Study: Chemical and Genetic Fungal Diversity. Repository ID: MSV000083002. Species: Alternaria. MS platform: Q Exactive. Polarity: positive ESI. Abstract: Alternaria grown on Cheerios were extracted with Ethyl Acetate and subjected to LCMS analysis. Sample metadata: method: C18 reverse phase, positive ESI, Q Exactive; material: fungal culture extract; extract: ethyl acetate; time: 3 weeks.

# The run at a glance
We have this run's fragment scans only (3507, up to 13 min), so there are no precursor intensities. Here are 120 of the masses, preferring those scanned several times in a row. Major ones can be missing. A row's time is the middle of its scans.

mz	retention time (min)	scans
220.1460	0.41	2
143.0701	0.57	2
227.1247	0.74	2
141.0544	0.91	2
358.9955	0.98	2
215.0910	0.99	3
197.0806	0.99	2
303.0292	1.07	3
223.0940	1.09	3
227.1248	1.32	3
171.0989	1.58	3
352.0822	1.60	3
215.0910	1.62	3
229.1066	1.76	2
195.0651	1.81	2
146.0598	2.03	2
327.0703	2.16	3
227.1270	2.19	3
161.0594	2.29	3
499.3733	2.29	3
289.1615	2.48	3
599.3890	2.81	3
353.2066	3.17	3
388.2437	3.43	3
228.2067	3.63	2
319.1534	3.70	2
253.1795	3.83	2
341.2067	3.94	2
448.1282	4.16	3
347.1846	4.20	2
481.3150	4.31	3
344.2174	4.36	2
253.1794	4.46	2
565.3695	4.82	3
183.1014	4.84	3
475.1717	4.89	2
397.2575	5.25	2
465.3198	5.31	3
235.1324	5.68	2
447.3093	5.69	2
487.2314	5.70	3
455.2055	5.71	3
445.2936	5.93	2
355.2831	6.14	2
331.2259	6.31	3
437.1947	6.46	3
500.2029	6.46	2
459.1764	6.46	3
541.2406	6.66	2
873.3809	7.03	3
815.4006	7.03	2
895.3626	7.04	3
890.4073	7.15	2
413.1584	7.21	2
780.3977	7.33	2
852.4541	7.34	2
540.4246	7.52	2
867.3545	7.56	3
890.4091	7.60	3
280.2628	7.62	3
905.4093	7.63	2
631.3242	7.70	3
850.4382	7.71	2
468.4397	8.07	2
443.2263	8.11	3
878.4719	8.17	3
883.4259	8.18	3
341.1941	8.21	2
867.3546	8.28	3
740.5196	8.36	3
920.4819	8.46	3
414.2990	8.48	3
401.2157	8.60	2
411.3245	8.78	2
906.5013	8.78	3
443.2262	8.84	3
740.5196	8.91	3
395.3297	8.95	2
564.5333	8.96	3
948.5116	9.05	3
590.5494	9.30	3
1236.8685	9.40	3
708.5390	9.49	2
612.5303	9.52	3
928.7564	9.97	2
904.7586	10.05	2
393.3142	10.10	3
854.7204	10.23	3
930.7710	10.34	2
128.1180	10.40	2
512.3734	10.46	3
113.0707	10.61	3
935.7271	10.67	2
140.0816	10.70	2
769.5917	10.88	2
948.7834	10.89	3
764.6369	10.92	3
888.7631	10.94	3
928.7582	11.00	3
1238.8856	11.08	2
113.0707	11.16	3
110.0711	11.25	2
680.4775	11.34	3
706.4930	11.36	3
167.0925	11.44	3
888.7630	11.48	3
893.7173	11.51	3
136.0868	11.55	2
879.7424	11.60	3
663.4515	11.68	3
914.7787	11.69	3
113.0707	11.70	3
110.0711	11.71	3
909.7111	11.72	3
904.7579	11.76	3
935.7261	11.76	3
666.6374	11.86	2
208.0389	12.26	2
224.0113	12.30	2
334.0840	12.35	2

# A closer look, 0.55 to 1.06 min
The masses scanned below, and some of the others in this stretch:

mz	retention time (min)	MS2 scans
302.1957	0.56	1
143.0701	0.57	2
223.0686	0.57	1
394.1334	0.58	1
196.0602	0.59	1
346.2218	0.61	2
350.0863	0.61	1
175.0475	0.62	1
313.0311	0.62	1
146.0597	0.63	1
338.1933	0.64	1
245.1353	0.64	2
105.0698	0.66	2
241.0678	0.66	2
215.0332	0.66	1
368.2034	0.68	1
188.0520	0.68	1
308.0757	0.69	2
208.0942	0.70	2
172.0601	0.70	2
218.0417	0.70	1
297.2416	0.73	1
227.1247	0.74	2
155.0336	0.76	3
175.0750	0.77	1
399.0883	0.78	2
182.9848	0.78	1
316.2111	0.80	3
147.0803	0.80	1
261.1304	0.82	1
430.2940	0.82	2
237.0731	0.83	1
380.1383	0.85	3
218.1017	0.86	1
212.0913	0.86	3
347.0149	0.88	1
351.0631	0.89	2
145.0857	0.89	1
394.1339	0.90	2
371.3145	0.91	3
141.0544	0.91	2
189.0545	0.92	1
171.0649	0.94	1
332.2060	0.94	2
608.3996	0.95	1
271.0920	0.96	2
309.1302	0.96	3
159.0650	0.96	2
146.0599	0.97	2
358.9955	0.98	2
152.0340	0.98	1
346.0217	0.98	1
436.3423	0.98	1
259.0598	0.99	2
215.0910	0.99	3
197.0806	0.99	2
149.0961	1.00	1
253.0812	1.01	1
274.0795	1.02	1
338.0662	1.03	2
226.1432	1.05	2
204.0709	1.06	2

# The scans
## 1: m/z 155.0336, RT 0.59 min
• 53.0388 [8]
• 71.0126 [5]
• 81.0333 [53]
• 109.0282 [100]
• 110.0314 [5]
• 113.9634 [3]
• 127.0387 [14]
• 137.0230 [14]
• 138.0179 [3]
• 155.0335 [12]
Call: Composition C7H7O4+; not identified further.
Peak assignments:
- 53.0388 = C4H5+ (C3H2O4 lost)
- 71.0126 = C3H3O2+ (C4H4O2 lost)
- 81.0333 = C5H5O+ (C2H2O3 lost)
- 109.0282 = C6H5O2+ (CH2O2 lost)
- 127.0387 = C6H7O3+ (CO lost)
- 137.0230 = C7H5O3+ (H2O lost)
- 155.0335 = precursor

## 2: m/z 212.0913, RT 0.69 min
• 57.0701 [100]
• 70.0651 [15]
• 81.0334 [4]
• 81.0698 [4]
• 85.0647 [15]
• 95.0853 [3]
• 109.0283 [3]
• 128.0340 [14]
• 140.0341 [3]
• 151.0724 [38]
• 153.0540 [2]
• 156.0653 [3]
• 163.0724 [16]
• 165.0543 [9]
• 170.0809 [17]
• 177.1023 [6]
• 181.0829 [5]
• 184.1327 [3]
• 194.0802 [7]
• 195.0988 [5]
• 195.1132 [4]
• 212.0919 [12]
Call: Composition C10H14NO4+; not identified further.
Peak assignments:
- 57.0701 = C4H9+ (C6H5NO4 lost)
- 70.0651 = C4H8N+ (C6H6O4 lost)
- 85.0647 = C5H9O+ (C5H5NO3 lost)
- 128.0340 = C5H6NO3+ (C5H8O lost)
- 165.0543 = C9H9O3+ (CH5NO lost)
- 170.0809 = C8H12NO3+ (C2H2O lost)
- 194.0802 = C10H12NO3+ (H2O lost)
- 212.0919 = precursor

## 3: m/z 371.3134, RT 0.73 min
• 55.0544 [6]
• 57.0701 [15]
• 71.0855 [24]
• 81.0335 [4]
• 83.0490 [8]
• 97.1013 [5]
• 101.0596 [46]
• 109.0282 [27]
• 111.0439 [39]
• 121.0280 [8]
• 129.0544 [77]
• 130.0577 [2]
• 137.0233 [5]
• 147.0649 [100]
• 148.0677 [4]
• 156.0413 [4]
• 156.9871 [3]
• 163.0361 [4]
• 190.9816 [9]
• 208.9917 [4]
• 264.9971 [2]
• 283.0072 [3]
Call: [M+H]+ of C22H42O4. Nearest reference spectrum Di(2-ethylhexyl) adipate, CCCCC(CC)COC(=O)CCCCC(=O)OCC(CC)CCCC; the fit is partial, so an isomer is as likely.
Peak assignments:
- 55.0544 = C4H7+
- 57.0701 = C4H9+
- 71.0855 = C5H11+
- 101.0596 = C5H9O2+
- 111.0439 = C6H7O2+
- 129.0544 = C6H9O3+
- 147.0649 = C6H11O4+

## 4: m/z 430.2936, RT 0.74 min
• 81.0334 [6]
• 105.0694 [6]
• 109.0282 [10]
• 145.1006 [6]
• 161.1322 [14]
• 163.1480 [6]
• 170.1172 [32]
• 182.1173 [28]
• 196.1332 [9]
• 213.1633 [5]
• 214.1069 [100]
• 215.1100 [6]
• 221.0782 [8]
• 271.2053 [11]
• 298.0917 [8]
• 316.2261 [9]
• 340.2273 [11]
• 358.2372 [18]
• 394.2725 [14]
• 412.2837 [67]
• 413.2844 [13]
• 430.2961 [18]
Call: [M+H]+ of C26H39NO4; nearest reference CCC(C)c1c(O)c(C(=O)C2C3C(C)CC(C)CC3C=CC2C2(C)OC2C)c(O)n1C, or a close isomer.
Peak assignments:
- 105.0694 = C8H9+
- 145.1006 = C11H13+
- 161.1322 = C12H17+
- 163.1480 = C12H19+
- 170.1172 = C9H16NO2+
- 182.1173 = C10H16NO2+
- 196.1332 = C11H18NO2+
- 213.1633 = C16H21+
- 214.1069 = C10H16NO4+
- 316.2261 = C20H30NO2+ (C6H10O2 lost)
- 340.2273 = C22H30NO2+ (C4H10O2 lost)
- 358.2372 = C22H32NO3+ (C4H8O lost)
- 394.2725 = C26H36NO2+ (2 H2O lost)
- 412.2837 = C26H38NO3+ (H2O lost)
- 430.2961 = precursor

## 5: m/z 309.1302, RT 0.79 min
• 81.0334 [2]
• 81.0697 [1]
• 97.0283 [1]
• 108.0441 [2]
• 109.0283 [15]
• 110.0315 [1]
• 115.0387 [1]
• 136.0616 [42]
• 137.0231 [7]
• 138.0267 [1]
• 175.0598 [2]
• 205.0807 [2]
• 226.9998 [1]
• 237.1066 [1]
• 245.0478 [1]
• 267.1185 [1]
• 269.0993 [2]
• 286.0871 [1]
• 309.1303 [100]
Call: Tentative composition C14H22NaO6+. This spectrum alone may not be enough to confirm it.

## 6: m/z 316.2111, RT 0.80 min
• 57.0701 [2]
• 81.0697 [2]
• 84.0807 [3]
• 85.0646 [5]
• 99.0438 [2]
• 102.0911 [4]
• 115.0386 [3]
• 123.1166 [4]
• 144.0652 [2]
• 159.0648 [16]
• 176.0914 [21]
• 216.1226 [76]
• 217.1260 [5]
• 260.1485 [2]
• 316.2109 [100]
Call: [M+H]+ of C16H29NO5; best candidate, uncertain: COC(=O)CCC(=O)OCCN1C(C)(C)CC(O)CC1(C)C.
Peak assignments:
- 85.0646 = C5H9O+
- 102.0911 = C5H12NO+
- 115.0386 = C5H7O3+
- 123.1166 = C9H15+ (C7H15NO5 lost)
- 159.0648 = C7H11O4+ (C9H19NO lost)
- 176.0914 = C7H14NO4+ (C9H16O lost)
- 216.1226 = C10H18NO4+ (C6H12O lost)
- 316.2109 = precursor
Ranked candidates for C16H29NO5 [M+H]+:
- 0.66 COC(=O)CCC(=O)OCCN1C(C)(C)CC(O)CC1(C)C
- 0.06 C=C(CC(=O)OC)OOCCN1C(C)(C)CC(O)CC1(C)C
- 0.03 COC(=O)CCC(=O)OCCN1C(C)(C)CCC(O)C1(C)C
- 0.25 something else

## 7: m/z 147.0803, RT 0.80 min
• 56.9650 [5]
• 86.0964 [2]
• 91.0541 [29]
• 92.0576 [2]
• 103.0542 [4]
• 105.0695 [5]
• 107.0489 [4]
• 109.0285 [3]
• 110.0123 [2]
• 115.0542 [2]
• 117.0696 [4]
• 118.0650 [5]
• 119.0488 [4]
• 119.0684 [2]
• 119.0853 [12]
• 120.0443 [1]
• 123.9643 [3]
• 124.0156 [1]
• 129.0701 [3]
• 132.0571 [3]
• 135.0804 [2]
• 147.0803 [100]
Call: Composition C10H11O+; not identified further.
Peak assignments:
- 91.0541 = C7H7+ (C3H4O lost)
- 103.0542 = C8H7+ (C2H4O lost)
- 105.0695 = C8H9+ (C2H2O lost)
- 107.0489 = C7H7O+ (C3H4 lost)
- 115.0542 = C9H7+ (CH4O lost)
- 117.0696 = C9H9+ (CH2O lost)
- 119.0488 = C8H7O+ (C2H4 lost)
- 119.0853 = C9H11+ (CO lost)
- 129.0701 = C10H9+ (H2O lost)
- 147.0803 = precursor

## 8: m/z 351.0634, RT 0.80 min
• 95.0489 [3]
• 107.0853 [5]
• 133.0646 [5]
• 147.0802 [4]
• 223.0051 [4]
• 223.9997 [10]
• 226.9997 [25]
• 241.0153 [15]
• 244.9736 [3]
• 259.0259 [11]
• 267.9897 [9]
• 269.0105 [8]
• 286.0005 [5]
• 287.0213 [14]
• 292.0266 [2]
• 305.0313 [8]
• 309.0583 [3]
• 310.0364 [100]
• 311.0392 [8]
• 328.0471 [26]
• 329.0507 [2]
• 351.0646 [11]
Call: Probably not a sample metabolite as such: iron adduct ion, FeC14H19N2O5+.

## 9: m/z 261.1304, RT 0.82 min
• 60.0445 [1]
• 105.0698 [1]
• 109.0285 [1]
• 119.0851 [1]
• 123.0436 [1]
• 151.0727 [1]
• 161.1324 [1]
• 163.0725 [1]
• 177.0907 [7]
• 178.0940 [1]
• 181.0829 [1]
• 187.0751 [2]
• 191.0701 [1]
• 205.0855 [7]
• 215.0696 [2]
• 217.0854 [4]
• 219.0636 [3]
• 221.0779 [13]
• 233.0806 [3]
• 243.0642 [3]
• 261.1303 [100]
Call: Composition C10H22NaO6+; not identified further. This ion alone may not settle the call.

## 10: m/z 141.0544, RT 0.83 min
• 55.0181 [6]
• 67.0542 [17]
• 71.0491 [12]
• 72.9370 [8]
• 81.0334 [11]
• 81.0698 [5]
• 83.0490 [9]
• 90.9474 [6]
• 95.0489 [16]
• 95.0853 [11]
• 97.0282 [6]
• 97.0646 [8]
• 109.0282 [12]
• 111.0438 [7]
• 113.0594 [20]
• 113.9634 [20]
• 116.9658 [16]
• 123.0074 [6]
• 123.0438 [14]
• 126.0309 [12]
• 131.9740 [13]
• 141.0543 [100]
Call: Ion C7H9O3+, likely [M+H]+ of C7H8O3; structure open.
Peak assignments:
- 55.0181 = C3H3O+ (C4H6O2 lost)
- 67.0542 = C5H7+ (C2H2O3 lost)
- 71.0491 = C4H7O+ (C3H2O2 lost)
- 81.0334 = C5H5O+ (C2H4O2 lost)
- 83.0490 = C5H7O+ (C2H2O2 lost)
- 95.0489 = C6H7O+ (CH2O2 lost)
- 97.0282 = C5H5O2+ (C2H4O lost)
- 97.0646 = C6H9O+ (CO2 lost)
- 109.0282 = C6H5O2+ (CH4O lost)
- 111.0438 = C6H7O2+ (CH2O lost)
- 113.0594 = C6H9O2+ (CO lost)
- 123.0438 = C7H7O2+ (H2O lost)
- 126.0309 = C6H6O3+•
- 141.0543 = precursor

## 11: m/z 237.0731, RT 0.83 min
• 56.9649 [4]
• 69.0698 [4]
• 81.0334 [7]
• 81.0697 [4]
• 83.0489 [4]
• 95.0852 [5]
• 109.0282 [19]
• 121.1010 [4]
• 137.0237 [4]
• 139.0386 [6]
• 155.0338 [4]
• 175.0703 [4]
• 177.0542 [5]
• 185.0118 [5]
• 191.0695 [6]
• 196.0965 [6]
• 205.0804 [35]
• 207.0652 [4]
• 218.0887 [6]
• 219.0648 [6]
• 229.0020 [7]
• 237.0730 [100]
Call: Tentative composition C10H14NaO5+. This scan alone may not settle the call.

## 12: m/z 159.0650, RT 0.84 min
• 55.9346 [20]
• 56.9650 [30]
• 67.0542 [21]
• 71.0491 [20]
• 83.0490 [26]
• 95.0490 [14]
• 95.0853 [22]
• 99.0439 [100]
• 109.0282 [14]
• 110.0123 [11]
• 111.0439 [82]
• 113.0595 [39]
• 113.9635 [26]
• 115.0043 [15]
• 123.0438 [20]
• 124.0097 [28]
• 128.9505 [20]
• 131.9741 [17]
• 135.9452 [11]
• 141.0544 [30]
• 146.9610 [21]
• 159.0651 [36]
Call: Ion C7H11O4+, likely [M+H]+ of C7H10O4; structure open.
Peak assignments:
- 67.0542 = C5H7+ (C2H4O4 lost)
- 71.0491 = C4H7O+ (C3H4O3 lost)
- 83.0490 = C5H7O+ (C2H4O3 lost)
- 95.0490 = C6H7O+ (CH2O2 + H2O lost)
- 99.0439 = C5H7O2+ (C2H4O2 lost)
- 109.0282 = C6H5O2+
- 111.0439 = C6H7O2+ (CH4O2 lost)
- 113.0595 = C6H9O2+ (CH2O2 lost)
- 123.0438 = C7H7O2+ (2 H2O lost)
- 141.0544 = C7H9O3+ (H2O lost)
- 159.0651 = precursor

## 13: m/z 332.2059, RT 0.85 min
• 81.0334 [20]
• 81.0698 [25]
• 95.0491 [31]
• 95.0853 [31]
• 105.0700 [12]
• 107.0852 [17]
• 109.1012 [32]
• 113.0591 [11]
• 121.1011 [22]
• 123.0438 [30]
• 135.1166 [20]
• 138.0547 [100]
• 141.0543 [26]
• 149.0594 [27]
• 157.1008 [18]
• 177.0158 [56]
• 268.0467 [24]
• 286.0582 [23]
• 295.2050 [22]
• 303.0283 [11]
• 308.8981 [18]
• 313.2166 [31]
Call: Tentative composition C16H30NO6+. This scan alone may not settle the call.
Peak assignments:
- 81.0334 = C5H5O+
- 81.0698 = C6H9+
- 95.0491 = C6H7O+
- 95.0853 = C7H11+
- 105.0700 = C8H9+
- 107.0852 = C8H11+
- 109.1012 = C8H13+
- 113.0591 = C6H9O2+
- 121.1011 = C9H13+
- 123.0438 = C7H7O2+
- 135.1166 = C10H15+ (C6H15NO6 lost)
- 141.0543 = C7H9O3+ (C9H21NO3 lost)
- 149.0594 = C9H9O2+
- 157.1008 = C12H13+

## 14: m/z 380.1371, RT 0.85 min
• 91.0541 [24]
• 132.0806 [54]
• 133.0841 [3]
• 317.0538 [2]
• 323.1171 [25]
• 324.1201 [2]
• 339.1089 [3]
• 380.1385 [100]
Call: [M+H]+ of C24H17N3O2, probably Benzomalvin B, CN1C(=O)c2ccccc2-n2c(nc3ccccc3c2=O)C1=Cc1ccccc1. Class: Pyrimidodiazepines.
Peak assignments:
- 91.0541 = C7H7+ benzyl/tropylium
- 132.0806 = C9H10N+
- 323.1171 = C22H15N2O+ (C2H3NO lost)
- 380.1385 = precursor
Ranked candidates for C24H17N3O2 [M+H]+:
- 0.72 Benzomalvin B, CN1C(=O)c2ccccc2-n2c(nc3ccccc3c2=O)C1=Cc1ccccc1
- 0.28 something else

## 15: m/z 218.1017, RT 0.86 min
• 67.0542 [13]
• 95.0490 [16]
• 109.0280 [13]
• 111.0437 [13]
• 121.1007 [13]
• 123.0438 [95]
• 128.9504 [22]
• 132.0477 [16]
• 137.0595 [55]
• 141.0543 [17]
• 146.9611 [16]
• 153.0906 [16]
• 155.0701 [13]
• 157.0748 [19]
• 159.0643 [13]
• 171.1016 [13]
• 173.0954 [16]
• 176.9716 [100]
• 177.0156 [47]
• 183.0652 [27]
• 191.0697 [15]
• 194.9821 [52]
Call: Tentative composition C9H16NO5+.

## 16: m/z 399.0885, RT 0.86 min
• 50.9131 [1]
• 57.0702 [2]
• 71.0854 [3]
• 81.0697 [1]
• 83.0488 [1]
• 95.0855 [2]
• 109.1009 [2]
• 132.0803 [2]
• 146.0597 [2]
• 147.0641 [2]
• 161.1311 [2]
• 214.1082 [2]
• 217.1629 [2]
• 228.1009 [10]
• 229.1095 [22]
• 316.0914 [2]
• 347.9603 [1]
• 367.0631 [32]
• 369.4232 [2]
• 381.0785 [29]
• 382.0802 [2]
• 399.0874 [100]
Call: Ion C15H20NaO11+, likely [M+Na]+ of C15H20O11; structure open. This ion alone may not settle the call.
Peak assignments:
- 57.0702 = C4H9+
- 71.0854 = C5H11+
- 81.0697 = C6H9+
- 83.0488 = C5H7O+
- 95.0855 = C7H11+
- 109.1009 = C8H13+
- 147.0641 = C6H11O4+
- 367.0631 = C14H16NaO10+ (CH4O lost)
- 381.0785 = C15H18NaO10+ (H2O lost)
- 399.0874 = precursor

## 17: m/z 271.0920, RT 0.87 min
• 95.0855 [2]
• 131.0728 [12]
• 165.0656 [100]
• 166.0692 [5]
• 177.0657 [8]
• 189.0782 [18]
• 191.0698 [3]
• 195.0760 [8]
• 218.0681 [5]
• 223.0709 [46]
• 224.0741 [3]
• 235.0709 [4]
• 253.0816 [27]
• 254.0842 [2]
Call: [M+H]+ of C11H14N2O6; best candidate, uncertain: O=C(CO)NC(CO)C(O)c1ccc([N+](=O)[O-])cc1. Class: Benzene and substituted derivatives.
Peak assignments:
- 131.0728 = C9H9N+•
- 165.0656 = C8H9N2O2+ (C3H6O4 lost)
- 177.0657 = C9H9N2O2+ (C2H6O4 lost)
- 195.0760 = C9H11N2O3+ (C2H4O3 lost)
- 223.0709 = C10H11N2O4+ (CH4O2 lost)
- 235.0709 = C11H11N2O4+ (2 H2O lost)
- 253.0816 = C11H13N2O5+ (H2O lost)
Ranked candidates for C11H14N2O6 [M+H]+:
- 0.67 O=C(CO)NC(CO)C(O)c1ccc([N+](=O)[O-])cc1
- 0.33 something else

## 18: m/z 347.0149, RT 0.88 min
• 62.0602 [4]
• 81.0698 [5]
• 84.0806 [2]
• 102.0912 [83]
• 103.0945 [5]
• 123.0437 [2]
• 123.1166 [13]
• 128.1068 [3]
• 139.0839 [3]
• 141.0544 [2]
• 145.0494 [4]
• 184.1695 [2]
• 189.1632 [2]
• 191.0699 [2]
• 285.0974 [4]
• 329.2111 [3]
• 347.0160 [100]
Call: By mass alone: 123.1166 C9H15+, 102.0912 C5H12NO+, 81.0698 C6H9+. Tentative formulas, best first: C13H17BrClN2O2+, score 0.09. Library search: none.

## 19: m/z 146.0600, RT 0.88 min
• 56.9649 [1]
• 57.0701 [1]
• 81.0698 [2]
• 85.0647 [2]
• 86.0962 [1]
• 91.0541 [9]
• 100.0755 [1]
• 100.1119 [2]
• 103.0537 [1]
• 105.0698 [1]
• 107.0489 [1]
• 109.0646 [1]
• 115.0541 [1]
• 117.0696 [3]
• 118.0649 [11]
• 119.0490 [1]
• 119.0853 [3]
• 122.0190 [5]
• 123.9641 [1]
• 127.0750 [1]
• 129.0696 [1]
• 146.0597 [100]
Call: Tentative composition C9H8NO+.

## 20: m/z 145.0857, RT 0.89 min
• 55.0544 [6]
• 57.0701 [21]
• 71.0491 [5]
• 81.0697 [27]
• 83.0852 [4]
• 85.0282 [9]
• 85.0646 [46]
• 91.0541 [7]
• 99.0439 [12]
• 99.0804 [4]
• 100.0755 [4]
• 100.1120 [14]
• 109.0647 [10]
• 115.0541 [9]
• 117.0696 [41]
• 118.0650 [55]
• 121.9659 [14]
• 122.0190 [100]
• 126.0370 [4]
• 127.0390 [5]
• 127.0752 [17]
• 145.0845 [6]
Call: Ion C7H13O3+, likely [M+H]+ of C7H12O3; structure open.

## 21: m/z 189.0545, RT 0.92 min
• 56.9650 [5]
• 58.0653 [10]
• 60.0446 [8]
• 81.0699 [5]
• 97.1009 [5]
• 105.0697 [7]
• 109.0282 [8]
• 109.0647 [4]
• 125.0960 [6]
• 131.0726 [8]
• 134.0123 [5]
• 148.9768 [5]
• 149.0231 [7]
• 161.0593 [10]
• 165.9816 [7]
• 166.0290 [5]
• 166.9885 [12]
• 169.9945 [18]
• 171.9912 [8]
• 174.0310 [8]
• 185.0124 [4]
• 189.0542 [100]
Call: Tentative composition C11H9O3+.

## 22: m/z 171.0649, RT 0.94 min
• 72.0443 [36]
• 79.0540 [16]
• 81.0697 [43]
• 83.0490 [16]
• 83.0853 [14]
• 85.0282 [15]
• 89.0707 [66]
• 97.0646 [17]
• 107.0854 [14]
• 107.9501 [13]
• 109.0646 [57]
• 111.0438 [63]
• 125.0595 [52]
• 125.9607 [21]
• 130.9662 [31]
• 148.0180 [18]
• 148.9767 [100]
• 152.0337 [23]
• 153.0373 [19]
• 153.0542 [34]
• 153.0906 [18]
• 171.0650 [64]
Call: Ion C8H11O4+, likely [M+H]+ of C8H10O4; structure open.
Peak assignments:
- 79.0540 = C6H7+ (C2H4O4 lost)
- 81.0697 = C6H9+ (C2H2O4 lost)
- 83.0490 = C5H7O+ (C3H4O3 lost)
- 83.0853 = C6H11+ (C2O4 lost)
- 85.0282 = C4H5O2+ (C4H6O2 lost)
- 97.0646 = C6H9O+ (C2H2O3 lost)
- 109.0646 = C7H9O+ (CH2O3 lost)
- 111.0438 = C6H7O2+ (C2H4O2 lost)
- 125.0595 = C7H9O2+ (CH2O2 lost)
- 153.0542 = C8H9O3+ (H2O lost)
- 171.0650 = precursor

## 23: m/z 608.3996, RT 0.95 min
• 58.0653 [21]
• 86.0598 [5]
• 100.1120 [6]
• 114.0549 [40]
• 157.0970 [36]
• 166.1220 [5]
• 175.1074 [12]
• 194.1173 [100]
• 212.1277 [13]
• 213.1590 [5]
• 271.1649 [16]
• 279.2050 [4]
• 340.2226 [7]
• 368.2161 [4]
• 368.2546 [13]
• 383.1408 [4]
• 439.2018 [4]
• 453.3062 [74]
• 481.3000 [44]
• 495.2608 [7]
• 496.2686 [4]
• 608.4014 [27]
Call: Ion C31H54N5O7+, likely [M+H]+ of C31H53N5O7; structure open. Class: Peptidomimetics.
Peak assignments:
- 58.0653 = C3H8N+
- 86.0598 = C4H8NO+
- 100.1120 = C6H14N+
- 114.0549 = C5H8NO2+
- 157.0970 = C7H13N2O2+
- 166.1220 = C10H16NO+
- 175.1074 = C7H15N2O3+
- 194.1173 = C11H16NO2+
- 212.1277 = C11H18NO3+
- 213.1590 = C11H21N2O2+
- 271.1649 = C13H23N2O4+
- 340.2226 = C17H30N3O4+
- 368.2161 = C18H30N3O5+
- 368.2546 = C19H34N3O4+
- 453.3062 = C23H41N4O5+ (C8H13NO2 lost)
- 481.3000 = C24H41N4O6+ (C7H13NO lost)
- 608.4014 = precursor
Ranked candidates for C31H53N5O7 [M+H]+:
- 0.07 CCC(C)C1NC(=O)C2CCCN2C(=O)C(C(C)CC)OC(=O)CCNC(=O)C(C)N(C)C(=O)C(C(C)CC)N(C)C1=O
- 0.06 CCC(C)C1N=C(O)C2CCCN2C(=O)C(CC(C)C)OC(=O)CCN=C(O)C(C)N(C)C(=O)C(C(C)CC)N(C)C1=O
- 0.87 something else

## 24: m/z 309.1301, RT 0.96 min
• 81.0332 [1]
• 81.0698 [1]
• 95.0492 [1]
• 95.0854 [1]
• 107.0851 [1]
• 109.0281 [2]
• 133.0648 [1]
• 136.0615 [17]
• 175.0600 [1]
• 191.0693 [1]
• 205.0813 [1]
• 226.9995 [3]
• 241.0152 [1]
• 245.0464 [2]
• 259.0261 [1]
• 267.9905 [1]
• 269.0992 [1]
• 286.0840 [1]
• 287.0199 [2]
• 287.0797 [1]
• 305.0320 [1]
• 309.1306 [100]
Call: Tentative composition C14H22NaO6+. This ion alone may not settle the call.

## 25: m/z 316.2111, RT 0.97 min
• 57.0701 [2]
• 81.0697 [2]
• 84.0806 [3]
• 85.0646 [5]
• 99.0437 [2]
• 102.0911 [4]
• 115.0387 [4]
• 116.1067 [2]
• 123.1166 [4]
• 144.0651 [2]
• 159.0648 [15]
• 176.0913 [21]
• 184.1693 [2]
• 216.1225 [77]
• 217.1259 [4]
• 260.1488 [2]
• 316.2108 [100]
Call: [M+H]+ of C16H29NO5; best candidate, uncertain: COC(=O)CCC(=O)OCCN1C(C)(C)CC(O)CC1(C)C.
Peak assignments:
- 85.0646 = C5H9O+
- 102.0911 = C5H12NO+
- 115.0387 = C5H7O3+
- 123.1166 = C9H15+ (C7H15NO5 lost)
- 159.0648 = C7H11O4+ (C9H19NO lost)
- 176.0913 = C7H14NO4+ (C9H16O lost)
- 216.1225 = C10H18NO4+ (C6H12O lost)
- 316.2108 = precursor
Ranked candidates for C16H29NO5 [M+H]+:
- 0.66 COC(=O)CCC(=O)OCCN1C(C)(C)CC(O)CC1(C)C
- 0.06 C=C(CC(=O)OC)OOCCN1C(C)(C)CC(O)CC1(C)C
- 0.03 COC(=O)CCC(=O)OCCN1C(C)(C)CCC(O)C1(C)C
- 0.25 something else

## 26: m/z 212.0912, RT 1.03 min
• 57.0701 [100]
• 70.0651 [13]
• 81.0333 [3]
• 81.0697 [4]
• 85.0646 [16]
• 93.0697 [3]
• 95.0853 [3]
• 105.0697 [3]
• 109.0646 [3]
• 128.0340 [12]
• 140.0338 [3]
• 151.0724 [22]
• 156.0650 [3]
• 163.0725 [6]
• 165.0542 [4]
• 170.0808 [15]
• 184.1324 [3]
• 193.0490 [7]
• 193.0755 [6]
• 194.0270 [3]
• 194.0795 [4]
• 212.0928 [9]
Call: Composition C10H14NO4+; not identified further.
Peak assignments:
- 57.0701 = C4H9+ (C6H5NO4 lost)
- 70.0651 = C4H8N+ (C6H6O4 lost)
- 81.0697 = C6H9+ (C4H5NO4 lost)
- 85.0646 = C5H9O+ (C5H5NO3 lost)
- 128.0340 = C5H6NO3+ (C5H8O lost)
- 165.0542 = C9H9O3+ (CH5NO lost)
- 170.0808 = C8H12NO3+ (C2H2O lost)
- 212.0928 = precursor

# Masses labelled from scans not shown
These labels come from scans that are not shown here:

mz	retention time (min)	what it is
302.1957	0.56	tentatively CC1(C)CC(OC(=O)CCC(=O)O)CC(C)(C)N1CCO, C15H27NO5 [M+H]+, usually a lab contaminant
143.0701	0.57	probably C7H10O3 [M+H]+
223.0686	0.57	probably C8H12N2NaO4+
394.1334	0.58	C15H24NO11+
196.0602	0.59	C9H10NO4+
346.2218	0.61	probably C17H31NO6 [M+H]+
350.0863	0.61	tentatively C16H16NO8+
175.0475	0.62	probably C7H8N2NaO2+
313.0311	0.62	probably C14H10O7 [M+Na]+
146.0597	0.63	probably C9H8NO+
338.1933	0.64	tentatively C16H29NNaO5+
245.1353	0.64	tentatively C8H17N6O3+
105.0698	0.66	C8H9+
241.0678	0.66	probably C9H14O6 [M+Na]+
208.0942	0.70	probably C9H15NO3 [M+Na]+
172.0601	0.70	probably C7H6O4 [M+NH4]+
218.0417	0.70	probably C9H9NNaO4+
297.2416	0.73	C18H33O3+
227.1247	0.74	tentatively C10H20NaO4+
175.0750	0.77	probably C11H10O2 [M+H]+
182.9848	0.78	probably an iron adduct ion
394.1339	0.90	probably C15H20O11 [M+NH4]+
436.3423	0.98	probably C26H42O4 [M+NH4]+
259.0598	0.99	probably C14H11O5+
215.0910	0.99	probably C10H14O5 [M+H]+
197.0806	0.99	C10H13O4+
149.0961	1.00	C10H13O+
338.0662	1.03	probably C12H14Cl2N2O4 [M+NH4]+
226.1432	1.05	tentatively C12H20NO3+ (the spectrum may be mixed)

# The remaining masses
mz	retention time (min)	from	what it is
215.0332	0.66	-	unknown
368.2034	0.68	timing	probably [M+Na]+ of the molecule that gives 346.2218 (C17H31NO6)
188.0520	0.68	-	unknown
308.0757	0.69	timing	probably [M+NH4]+ of the molecule that gives 313.0311 (C14H10O7)
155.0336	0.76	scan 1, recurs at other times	C7H7O4+ (perhaps background, or a peak's tail)
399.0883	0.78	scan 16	probably C15H20O11 [M+Na]+
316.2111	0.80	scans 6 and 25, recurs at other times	tentatively COC(=O)CCC(=O)OCCN1C(C)(C)CC(O)CC1(C)C, C16H29NO5 [M+H]+, usually a lab contaminant (perhaps background, or a peak's tail)
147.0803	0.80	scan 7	C10H11O+
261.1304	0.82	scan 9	probably C10H22NaO6+
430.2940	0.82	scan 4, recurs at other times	tentatively CCC(C)c1c(O)c(C(=O)C2C3C(C)CC(C)CC3C=CC2C2(C)OC2C)c(O)n1C or an isomer, C26H39NO4 [M+H]+ (perhaps background, or a peak's tail)
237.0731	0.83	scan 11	tentatively C10H14NaO5+
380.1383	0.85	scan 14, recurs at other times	likely Benzomalvin B, C24H17N3O2 [M+H]+ (perhaps background, or a peak's tail)
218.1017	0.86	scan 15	tentatively C9H16NO5+
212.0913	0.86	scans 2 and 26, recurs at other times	C10H14NO4+ (perhaps background, or a peak's tail)
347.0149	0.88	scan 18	unknown
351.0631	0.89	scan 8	probably an iron adduct ion
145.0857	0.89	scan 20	probably C7H12O3 [M+H]+
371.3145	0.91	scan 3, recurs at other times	tentatively Di(2-ethylhexyl) adipate or an isomer, C22H42O4 [M+H]+, usually a lab contaminant (perhaps background, or a peak's tail)
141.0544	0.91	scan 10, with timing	probably [M+H-H2O]+ of the molecule that gives 159.0650 (C7H10O4)
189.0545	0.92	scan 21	tentatively C11H9O3+
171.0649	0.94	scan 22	probably C8H10O4 [M+H]+
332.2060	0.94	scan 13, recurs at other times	tentatively C16H30NO6+ (perhaps background, or a peak's tail)
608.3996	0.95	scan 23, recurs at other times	probably C31H53N5O7 [M+H]+ (perhaps background, or a peak's tail)
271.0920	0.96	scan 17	tentatively O=C(CO)NC(CO)C(O)c1ccc([N+](=O)[O-])cc1, C11H14N2O6 [M+H]+
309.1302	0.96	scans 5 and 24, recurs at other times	tentatively C14H22NaO6+ (perhaps background, or a peak's tail)
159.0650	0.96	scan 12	probably C7H10O4 [M+H]+
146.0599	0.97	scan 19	tentatively C9H8NO+
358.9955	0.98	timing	probably [M+K]+ of the molecule that gives 338.0662 (C12H14Cl2N2O4)
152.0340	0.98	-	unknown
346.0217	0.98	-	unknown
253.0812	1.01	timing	probably [M+H-H2O]+ of the molecule that gives 271.0920 (tentatively O=C(CO)NC(CO)C(O)c1ccc([N+](=O)[O-])cc1)
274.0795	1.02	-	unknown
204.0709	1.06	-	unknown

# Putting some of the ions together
- At 0.61 min, 2 masses probably come from one molecule, C17H31NO6: 346.2218 [M+H]+ and 368.2034 [M+Na]+.
- At 0.62 min, 2 masses probably come from one molecule, C14H10O7: 313.0311 [M+Na]+ and 308.0757 [M+NH4]+.
- At 0.96 min, 2 masses probably come from one molecule, tentatively O=C(CO)NC(CO)C(O)c1ccc([N+](=O)[O-])cc1 (C11H14N2O6): 271.0920 [M+H]+ and 253.0812 [M+H-H2O]+.
- At 0.96 min, 2 masses probably come from one molecule, C7H10O4: 159.0650 [M+H]+ and 141.0544 [M+H-H2O]+.
- At 1.03 min, 2 masses probably come from one molecule, C12H14Cl2N2O4: 338.0662 [M+NH4]+ and 358.9955 [M+K]+.